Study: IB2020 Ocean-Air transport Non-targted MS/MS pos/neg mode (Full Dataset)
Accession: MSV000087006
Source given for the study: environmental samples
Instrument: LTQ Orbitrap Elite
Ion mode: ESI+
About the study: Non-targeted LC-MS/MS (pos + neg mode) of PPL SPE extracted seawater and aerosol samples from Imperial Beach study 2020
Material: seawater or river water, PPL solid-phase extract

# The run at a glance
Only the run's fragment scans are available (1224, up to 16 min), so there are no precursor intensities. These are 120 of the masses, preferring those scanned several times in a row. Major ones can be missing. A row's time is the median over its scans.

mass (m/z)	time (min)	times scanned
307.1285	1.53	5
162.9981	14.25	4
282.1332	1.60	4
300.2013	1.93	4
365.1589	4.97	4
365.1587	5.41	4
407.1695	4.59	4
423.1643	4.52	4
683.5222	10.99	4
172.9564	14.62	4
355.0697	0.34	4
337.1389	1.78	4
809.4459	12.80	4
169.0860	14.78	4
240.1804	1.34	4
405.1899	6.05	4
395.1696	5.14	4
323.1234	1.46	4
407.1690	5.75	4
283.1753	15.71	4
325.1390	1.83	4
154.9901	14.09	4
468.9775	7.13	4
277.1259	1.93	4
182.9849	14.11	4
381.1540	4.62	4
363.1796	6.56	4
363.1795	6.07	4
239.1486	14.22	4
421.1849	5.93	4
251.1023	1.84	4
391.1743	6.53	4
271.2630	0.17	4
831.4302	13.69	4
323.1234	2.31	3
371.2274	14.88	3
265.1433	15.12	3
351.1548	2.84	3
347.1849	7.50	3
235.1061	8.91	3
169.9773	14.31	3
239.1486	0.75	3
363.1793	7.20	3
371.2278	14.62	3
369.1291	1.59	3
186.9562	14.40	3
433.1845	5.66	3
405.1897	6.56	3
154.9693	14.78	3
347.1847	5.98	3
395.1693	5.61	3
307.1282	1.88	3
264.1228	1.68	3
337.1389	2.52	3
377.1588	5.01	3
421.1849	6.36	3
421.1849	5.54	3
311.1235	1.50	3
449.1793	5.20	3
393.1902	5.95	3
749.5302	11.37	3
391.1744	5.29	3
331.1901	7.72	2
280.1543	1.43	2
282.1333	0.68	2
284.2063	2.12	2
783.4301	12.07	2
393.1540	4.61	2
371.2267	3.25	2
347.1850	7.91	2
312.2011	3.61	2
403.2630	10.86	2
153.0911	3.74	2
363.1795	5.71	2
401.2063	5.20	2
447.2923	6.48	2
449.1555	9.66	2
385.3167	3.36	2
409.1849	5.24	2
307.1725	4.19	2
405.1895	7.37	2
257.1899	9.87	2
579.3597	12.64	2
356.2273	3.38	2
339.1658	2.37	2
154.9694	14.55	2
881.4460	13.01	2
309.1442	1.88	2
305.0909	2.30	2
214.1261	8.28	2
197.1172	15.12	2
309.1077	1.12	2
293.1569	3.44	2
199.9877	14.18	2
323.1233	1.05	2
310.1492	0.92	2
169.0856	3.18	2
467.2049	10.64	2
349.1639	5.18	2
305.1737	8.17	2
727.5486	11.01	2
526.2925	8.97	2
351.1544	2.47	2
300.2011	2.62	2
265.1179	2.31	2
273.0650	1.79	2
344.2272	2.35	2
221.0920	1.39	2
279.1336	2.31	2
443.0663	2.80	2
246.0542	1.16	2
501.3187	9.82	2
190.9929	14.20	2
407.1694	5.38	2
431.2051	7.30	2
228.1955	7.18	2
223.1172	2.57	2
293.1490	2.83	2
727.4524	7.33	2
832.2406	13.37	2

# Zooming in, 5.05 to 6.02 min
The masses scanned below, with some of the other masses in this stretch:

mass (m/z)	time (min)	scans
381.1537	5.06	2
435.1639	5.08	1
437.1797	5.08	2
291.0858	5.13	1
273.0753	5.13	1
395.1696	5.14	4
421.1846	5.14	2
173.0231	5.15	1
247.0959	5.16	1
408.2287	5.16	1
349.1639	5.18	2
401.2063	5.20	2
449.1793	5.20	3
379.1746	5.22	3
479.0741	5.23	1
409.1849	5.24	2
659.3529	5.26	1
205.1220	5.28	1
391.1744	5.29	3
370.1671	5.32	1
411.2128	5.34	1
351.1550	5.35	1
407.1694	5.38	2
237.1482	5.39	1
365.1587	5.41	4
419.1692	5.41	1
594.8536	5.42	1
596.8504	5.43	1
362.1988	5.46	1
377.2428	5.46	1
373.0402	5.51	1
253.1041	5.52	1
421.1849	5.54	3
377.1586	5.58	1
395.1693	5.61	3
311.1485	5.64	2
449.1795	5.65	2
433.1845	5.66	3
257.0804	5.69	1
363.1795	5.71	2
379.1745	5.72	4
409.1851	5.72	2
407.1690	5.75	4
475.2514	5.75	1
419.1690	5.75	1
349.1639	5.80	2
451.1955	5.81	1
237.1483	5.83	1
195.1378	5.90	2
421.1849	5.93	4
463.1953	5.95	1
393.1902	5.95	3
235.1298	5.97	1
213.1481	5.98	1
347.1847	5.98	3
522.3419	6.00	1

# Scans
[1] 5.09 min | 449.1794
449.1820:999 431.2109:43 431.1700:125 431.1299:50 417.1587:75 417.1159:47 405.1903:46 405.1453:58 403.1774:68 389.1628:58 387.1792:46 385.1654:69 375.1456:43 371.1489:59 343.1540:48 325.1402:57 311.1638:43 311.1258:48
Unknown.

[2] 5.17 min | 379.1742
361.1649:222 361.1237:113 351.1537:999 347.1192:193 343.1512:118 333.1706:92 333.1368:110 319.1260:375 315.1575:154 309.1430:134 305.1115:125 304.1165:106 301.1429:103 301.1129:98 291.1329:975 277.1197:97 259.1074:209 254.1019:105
The ion is C20H27O7+. This scan alone may not settle the call.

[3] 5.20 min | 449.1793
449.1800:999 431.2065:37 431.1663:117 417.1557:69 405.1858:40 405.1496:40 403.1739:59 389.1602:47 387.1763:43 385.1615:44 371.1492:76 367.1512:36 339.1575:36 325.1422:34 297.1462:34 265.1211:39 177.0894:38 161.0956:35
Ion formula probably C23H29O9+. This scan alone may not settle the call.
Peaks:
  449.1800 C23H29O9+ precursor
  403.1739 C22H27O7+ (loss of CH2O2)
  385.1615 C22H25O6+ (loss of CH2O2 + H2O)
  367.1512 C22H23O5+
  339.1575 C21H23O4+
  325.1422 C20H21O4+
  297.1462 C19H21O3+
  265.1211 C18H17O2+
  177.0894 C11H13O2+
  161.0956 C11H13O+

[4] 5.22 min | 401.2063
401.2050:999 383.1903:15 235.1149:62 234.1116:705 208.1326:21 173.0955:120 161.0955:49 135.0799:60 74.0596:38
Likely formula C22H28N2O5 ([M+H]+, ion C22H29N2O5+).
Ranked candidates for C22H28N2O5 [M+H]+:
  CC(Cc1ccc(OCC2CNC(=O)O2)cc1)NCC(O)COc1ccccc1 (in silico): 20%
  other: 80%
Peaks:
  401.2050 C22H29N2O5+ precursor
  234.1116 C13H16NO3+
  173.0955 C12H13O+
  161.0955 C11H13O+
  135.0799 C9H11O+
  74.0596 C3H8NO+

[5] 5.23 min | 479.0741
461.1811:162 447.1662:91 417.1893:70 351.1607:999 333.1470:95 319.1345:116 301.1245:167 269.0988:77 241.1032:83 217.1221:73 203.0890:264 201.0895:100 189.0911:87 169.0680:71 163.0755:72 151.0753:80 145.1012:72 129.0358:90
Not annotated.

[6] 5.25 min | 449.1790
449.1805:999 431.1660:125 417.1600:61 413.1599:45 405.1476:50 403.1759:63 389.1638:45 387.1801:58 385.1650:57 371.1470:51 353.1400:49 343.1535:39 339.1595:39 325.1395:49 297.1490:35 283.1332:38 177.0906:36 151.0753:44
Ion formula probably C23H29O9+. This scan alone may not settle the call.

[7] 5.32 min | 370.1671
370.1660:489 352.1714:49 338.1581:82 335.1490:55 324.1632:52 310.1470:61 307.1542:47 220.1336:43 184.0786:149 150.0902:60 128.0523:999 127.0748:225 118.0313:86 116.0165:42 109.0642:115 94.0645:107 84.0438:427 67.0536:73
Likely formula C18H27NO5S ([M+H]+, ion C18H28NO5S+).
Peaks:
  370.1660 C18H28NO5S+ precursor
  184.0786 C9H14NOS+
  150.0902 C9H12NO+
  128.0523 C6H10NS+
  127.0748 C7H11O2+
  118.0313 C4H8NOS+
  116.0165 C4H6NOS+
  109.0642 C7H9O+
  94.0645 C6H8N+
  84.0438 C4H6NO+
  67.0536 C5H7+

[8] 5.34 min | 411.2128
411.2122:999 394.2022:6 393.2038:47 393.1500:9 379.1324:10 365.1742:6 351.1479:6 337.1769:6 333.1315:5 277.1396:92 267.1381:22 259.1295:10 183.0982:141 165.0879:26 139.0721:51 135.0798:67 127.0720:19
Likely formula C21H26N6O3 ([M+H]+, ion C21H27N6O3+). Class: Benzene and substituted derivatives.
Ranked candidates for C21H26N6O3 [M+H]+:
  CC(C)(c1ccc(O)cc1)c1ccc(OCC(O)CNc2nc(N)nc(N)n2)cc1 (in silico): 21%
  other: 79%
Peaks:
  411.2122 C21H27N6O3+ precursor
  277.1396 C12H17N6O2+
  259.1295 C12H15N6O+
  183.0982 C6H11N6O+
  165.0879 C6H9N6+
  135.0798 C9H11O+

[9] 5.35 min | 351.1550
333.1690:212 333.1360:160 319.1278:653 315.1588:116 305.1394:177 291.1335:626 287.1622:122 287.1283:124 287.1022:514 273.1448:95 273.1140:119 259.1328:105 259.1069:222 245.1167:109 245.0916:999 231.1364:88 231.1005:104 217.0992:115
Likely formula C17H22N2O6 ([M+H]+, ion C17H23N2O6+).
Peaks:
  319.1278 C16H19N2O5+ (loss of CH4O)
  291.1335 C15H19N2O4+ (loss of C2H4O2)
  287.1022 C15H15N2O4+
  259.1069 C14H15N2O3+ (loss of C3H8O3)
  245.1167 C15H17O3+
  245.0916 C13H13N2O3+
  231.1364 C15H19O2+
  231.1005 C14H15O3+

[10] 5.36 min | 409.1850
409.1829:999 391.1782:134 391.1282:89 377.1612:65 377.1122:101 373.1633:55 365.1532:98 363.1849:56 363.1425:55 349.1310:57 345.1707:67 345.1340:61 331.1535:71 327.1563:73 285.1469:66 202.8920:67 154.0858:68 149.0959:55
Ion formula probably C21H29O8+.
Peaks:
  409.1829 C21H29O8+ precursor
  373.1633 C21H25O6+ (loss of 2 H2O)
  363.1425 C19H23O7+ (loss of C2H6O)
  331.1535 C19H23O5+ (loss of C2H6O3)
  285.1469 C18H21O3+
  149.0959 C10H13O+

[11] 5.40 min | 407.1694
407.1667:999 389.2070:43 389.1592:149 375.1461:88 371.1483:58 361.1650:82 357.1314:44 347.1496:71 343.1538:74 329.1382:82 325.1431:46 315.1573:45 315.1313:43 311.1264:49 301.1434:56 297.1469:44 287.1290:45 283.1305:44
Likely formula C21H26O8 ([M+H]+, ion C21H27O8+).

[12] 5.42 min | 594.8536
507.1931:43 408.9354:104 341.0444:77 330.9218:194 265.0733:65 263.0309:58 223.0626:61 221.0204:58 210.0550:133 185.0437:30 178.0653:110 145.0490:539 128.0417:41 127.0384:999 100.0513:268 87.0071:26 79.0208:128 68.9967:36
Low-mass fragments fit 145.0490 C6H9O4+, 127.0384 C6H7O3+.

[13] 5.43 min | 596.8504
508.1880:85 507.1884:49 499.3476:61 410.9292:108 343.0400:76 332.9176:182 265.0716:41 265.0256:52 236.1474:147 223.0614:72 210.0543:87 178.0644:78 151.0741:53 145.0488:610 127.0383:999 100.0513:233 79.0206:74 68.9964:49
Low-mass fragments fit 145.0488 C6H9O4+, 127.0383 C6H7O3+.

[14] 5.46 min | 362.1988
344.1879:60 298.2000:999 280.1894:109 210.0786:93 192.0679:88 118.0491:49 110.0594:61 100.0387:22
Ion formula probably C17H32NO5S+. This scan alone may not settle the call.
Peaks:
  344.1879 C17H30NO4S+ (loss of H2O)
  298.2000 C16H28NO4+ (loss of CH4OS)
  280.1894 C16H26NO3+
  210.0786 C7H16NO4S+
  192.0679 C7H14NO3S+
  118.0491 C4H8NO3+
  110.0594 C6H8NO+

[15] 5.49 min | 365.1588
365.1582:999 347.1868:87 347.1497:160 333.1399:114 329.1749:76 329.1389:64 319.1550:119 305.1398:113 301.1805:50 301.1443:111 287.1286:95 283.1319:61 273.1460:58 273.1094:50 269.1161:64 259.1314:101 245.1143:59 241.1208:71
The ion is C19H25O7+. This scan alone may not settle the call.

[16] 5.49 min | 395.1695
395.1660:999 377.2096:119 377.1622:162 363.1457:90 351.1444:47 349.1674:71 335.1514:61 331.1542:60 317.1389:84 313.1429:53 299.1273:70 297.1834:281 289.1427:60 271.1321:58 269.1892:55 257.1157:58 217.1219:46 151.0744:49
The ion is C20H27O8+.

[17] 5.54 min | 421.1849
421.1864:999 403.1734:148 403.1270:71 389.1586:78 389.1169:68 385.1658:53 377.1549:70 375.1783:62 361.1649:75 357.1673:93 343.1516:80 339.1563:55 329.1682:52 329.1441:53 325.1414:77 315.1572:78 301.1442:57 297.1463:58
Precursor loses H2O to 403.1734, CH2O2 to 375.1783, CH2O2 + H2O to 357.1673.

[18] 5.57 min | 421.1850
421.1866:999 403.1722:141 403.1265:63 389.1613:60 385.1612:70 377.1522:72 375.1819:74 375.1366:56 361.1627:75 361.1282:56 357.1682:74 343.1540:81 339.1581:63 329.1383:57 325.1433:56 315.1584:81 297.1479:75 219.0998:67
Precursor loses H2O to 403.1722, C2H4O2 to 361.1627, CH2O2 + H2O to 357.1682.

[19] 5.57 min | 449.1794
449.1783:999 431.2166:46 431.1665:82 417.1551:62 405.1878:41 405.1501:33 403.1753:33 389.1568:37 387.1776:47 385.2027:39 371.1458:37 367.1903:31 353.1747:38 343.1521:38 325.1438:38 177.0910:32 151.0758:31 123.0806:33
The ion is C23H29O9+. This scan alone may not settle the call.

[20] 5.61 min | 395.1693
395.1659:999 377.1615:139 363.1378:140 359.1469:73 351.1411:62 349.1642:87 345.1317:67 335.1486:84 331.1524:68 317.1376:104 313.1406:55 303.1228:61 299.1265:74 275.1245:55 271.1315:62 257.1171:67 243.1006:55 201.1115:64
Likely formula C20H26O8 ([M+H]+, ion C20H27O8+).
Peaks:
  395.1659 C20H27O8+ precursor
  359.1469 C20H23O6+ (loss of 2 H2O)
  351.1411 C18H23O7+ (loss of C2H4O)
  345.1317 C19H21O6+
  331.1524 C19H23O5+ (loss of CH2O2 + H2O)
  317.1376 C18H21O5+ (loss of C2H6O3)
  299.1265 C18H19O4+
  271.1315 C17H19O3+
  243.1006 C15H15O3+
  201.1115 C10H17O4+

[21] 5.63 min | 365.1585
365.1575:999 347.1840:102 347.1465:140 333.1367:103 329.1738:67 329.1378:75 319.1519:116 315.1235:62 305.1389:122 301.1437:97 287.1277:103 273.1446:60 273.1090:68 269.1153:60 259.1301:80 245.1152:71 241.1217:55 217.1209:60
Likely formula C19H24O7 ([M+H]+, ion C19H25O7+).
Peaks:
  365.1575 C19H25O7+ precursor
  347.1465 C19H23O6+ (loss of H2O)
  329.1378 C19H21O5+ (loss of 2 H2O)
  319.1519 C18H23O5+ (loss of CH2O2)
  269.1153 C17H17O3+
  245.1152 C15H17O3+
  241.1217 C16H17O2+
  217.1209 C14H17O2+

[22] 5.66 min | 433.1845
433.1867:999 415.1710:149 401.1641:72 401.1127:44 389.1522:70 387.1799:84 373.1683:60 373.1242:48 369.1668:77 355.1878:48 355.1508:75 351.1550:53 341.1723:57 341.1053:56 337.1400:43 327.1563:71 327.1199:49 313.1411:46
Precursor loses CH2O2 + H2O to 369.1668.

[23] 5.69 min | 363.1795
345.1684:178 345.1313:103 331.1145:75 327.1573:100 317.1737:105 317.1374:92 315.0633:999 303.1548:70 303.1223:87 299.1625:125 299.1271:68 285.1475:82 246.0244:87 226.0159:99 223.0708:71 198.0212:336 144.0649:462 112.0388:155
Precursor loses H2O to 345.1684, 2 H2O to 327.1573, CH2O2 to 317.1737, CH2O2 + H2O to 299.1625. Low-mass fragments fit 144.0649 C6H10NO3+, 112.0388 C5H6NO2+.

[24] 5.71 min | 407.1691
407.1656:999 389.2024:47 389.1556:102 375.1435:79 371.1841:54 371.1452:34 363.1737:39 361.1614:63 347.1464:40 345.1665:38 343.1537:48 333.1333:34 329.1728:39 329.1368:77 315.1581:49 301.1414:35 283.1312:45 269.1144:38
Precursor loses CH2O2 to 361.1614, C2H4O2 to 347.1464.

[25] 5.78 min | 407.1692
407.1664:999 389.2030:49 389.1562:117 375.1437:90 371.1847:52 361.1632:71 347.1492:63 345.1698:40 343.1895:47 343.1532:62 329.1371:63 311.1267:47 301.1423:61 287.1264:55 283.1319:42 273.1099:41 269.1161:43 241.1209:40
Likely formula C21H26O8 ([M+H]+, ion C21H27O8+).
Peaks:
  407.1664 C21H27O8+ precursor
  361.1632 C20H25O6+ (loss of CH2O2)
  343.1532 C20H23O5+ (loss of CH2O2 + H2O)
  329.1371 C19H21O5+ (loss of C2H6O3)
  311.1267 C19H19O4+
  301.1423 C18H21O4+
  287.1264 C17H19O4+
  283.1319 C18H19O3+
  273.1099 C16H17O4+
  269.1161 C17H17O3+
  241.1209 C16H17O2+

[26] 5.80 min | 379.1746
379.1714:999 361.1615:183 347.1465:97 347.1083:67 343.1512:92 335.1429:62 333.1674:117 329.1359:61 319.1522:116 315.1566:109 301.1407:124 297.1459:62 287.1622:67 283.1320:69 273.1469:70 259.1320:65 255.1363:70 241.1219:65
Likely formula C20H26O7 ([M+H]+, ion C20H27O7+).
Peaks:
  379.1714 C20H27O7+ precursor
  347.1465 C19H23O6+ (loss of CH4O)
  343.1512 C20H23O5+ (loss of 2 H2O)
  333.1674 C19H25O5+ (loss of CH2O2)
  329.1359 C19H21O5+
  319.1522 C18H23O5+ (loss of C2H4O2)
  315.1566 C19H23O4+ (loss of CH2O2 + H2O)
  287.1622 C18H23O3+ (loss of C2H4O4)
  283.1320 C18H19O3+
  273.1469 C17H21O3+
  259.1320 C16H19O3+
  255.1363 C17H19O2+
  241.1219 C16H17O2+

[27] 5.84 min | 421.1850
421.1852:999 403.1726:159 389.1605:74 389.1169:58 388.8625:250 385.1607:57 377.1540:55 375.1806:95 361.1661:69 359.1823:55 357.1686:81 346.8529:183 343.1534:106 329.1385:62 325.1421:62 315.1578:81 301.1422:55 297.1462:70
Likely formula C22H28O8 ([M+H]+, ion C22H29O8+).
Peaks:
  421.1852 C22H29O8+ precursor
  403.1726 C22H27O7+ (loss of H2O)
  357.1686 C21H25O5+ (loss of CH2O2 + H2O)
  343.1534 C20H23O5+ (loss of C2H6O3)
  325.1421 C20H21O4+
  315.1578 C19H23O4+
  301.1422 C18H21O4+
  297.1462 C19H21O3+

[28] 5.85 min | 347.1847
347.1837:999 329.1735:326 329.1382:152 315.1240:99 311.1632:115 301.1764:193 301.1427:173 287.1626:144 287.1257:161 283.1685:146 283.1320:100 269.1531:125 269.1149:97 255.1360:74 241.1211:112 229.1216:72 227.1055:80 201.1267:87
Likely formula C20H26O5 ([M+H]+, ion C20H27O5+).
Peaks:
  347.1837 C20H27O5+ precursor
  329.1735 C20H25O4+ (loss of H2O)
  311.1632 C20H23O3+ (loss of 2 H2O)
  301.1427 C18H21O4+ (loss of C2H6O)
  287.1626 C18H23O3+ (loss of C2H4O2)
  287.1257 C17H19O4+ (loss of C3H8O)
  283.1685 C19H23O2+ (loss of CH2O2 + H2O)
  283.1320 C18H19O3+
  269.1531 C18H21O2+ (loss of C2H6O3)
  255.1360 C17H19O2+ (loss of C3H8O3)
  241.1211 C16H17O2+
  229.1216 C15H17O2+
  227.1055 C15H15O2+
  201.1267 C14H17O+

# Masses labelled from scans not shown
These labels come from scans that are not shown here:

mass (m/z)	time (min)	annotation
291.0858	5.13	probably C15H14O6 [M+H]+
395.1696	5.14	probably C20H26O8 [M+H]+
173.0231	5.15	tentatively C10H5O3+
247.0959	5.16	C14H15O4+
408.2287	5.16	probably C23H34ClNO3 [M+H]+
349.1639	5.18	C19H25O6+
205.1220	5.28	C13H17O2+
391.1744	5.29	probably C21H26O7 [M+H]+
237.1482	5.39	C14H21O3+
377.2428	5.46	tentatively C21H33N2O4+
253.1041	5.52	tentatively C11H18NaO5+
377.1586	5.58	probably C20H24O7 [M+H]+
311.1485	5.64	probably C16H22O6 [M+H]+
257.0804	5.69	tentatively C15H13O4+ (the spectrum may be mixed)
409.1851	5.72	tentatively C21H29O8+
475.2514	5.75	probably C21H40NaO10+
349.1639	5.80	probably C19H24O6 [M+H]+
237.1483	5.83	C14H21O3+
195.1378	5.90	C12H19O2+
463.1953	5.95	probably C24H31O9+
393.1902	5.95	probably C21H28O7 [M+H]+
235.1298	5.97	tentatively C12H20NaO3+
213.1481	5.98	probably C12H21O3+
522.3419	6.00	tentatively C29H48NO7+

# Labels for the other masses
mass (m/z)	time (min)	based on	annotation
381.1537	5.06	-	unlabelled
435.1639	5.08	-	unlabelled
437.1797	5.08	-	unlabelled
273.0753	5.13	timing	probably [M+H-H2O]+ of the molecule that gives 291.0858 (C15H14O6)
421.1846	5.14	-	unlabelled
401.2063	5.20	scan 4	probably C22H28N2O5 [M+H]+
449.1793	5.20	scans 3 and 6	tentatively C23H29O9+
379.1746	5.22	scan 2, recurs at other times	probably C20H27O7+ (perhaps background, or a peak's tail)
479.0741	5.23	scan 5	unlabelled
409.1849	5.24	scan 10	tentatively C21H29O8+
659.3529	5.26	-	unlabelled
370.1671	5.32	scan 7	probably C18H27NO5S [M+H]+
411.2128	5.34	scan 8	probably C21H26N6O3 [M+H]+
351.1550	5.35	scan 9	probably C17H22N2O6 [M+H]+
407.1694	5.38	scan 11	probably C21H26O8 [M+H]+
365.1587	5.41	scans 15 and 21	probably C19H24O7 [M+H]+
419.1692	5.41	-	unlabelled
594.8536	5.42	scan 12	unlabelled
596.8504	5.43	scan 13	unlabelled
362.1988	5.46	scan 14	tentatively C17H32NO5S+
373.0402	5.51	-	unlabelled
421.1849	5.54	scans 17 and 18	unlabelled
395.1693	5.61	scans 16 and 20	probably C20H26O8 [M+H]+
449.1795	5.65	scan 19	probably C23H29O9+
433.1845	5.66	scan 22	unlabelled
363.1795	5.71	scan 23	unlabelled
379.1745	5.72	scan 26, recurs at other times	probably C20H26O7 [M+H]+ (perhaps background, or a peak's tail)
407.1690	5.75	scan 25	probably C21H26O8 [M+H]+
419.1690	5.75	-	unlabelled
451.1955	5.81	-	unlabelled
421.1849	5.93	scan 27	probably C22H28O8 [M+H]+
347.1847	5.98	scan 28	probably C20H26O5 [M+H]+

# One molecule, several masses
- At 5.13 min, 2 masses probably come from one molecule, C15H14O6: 291.0858 [M+H]+ and 273.0753 [M+H-H2O]+.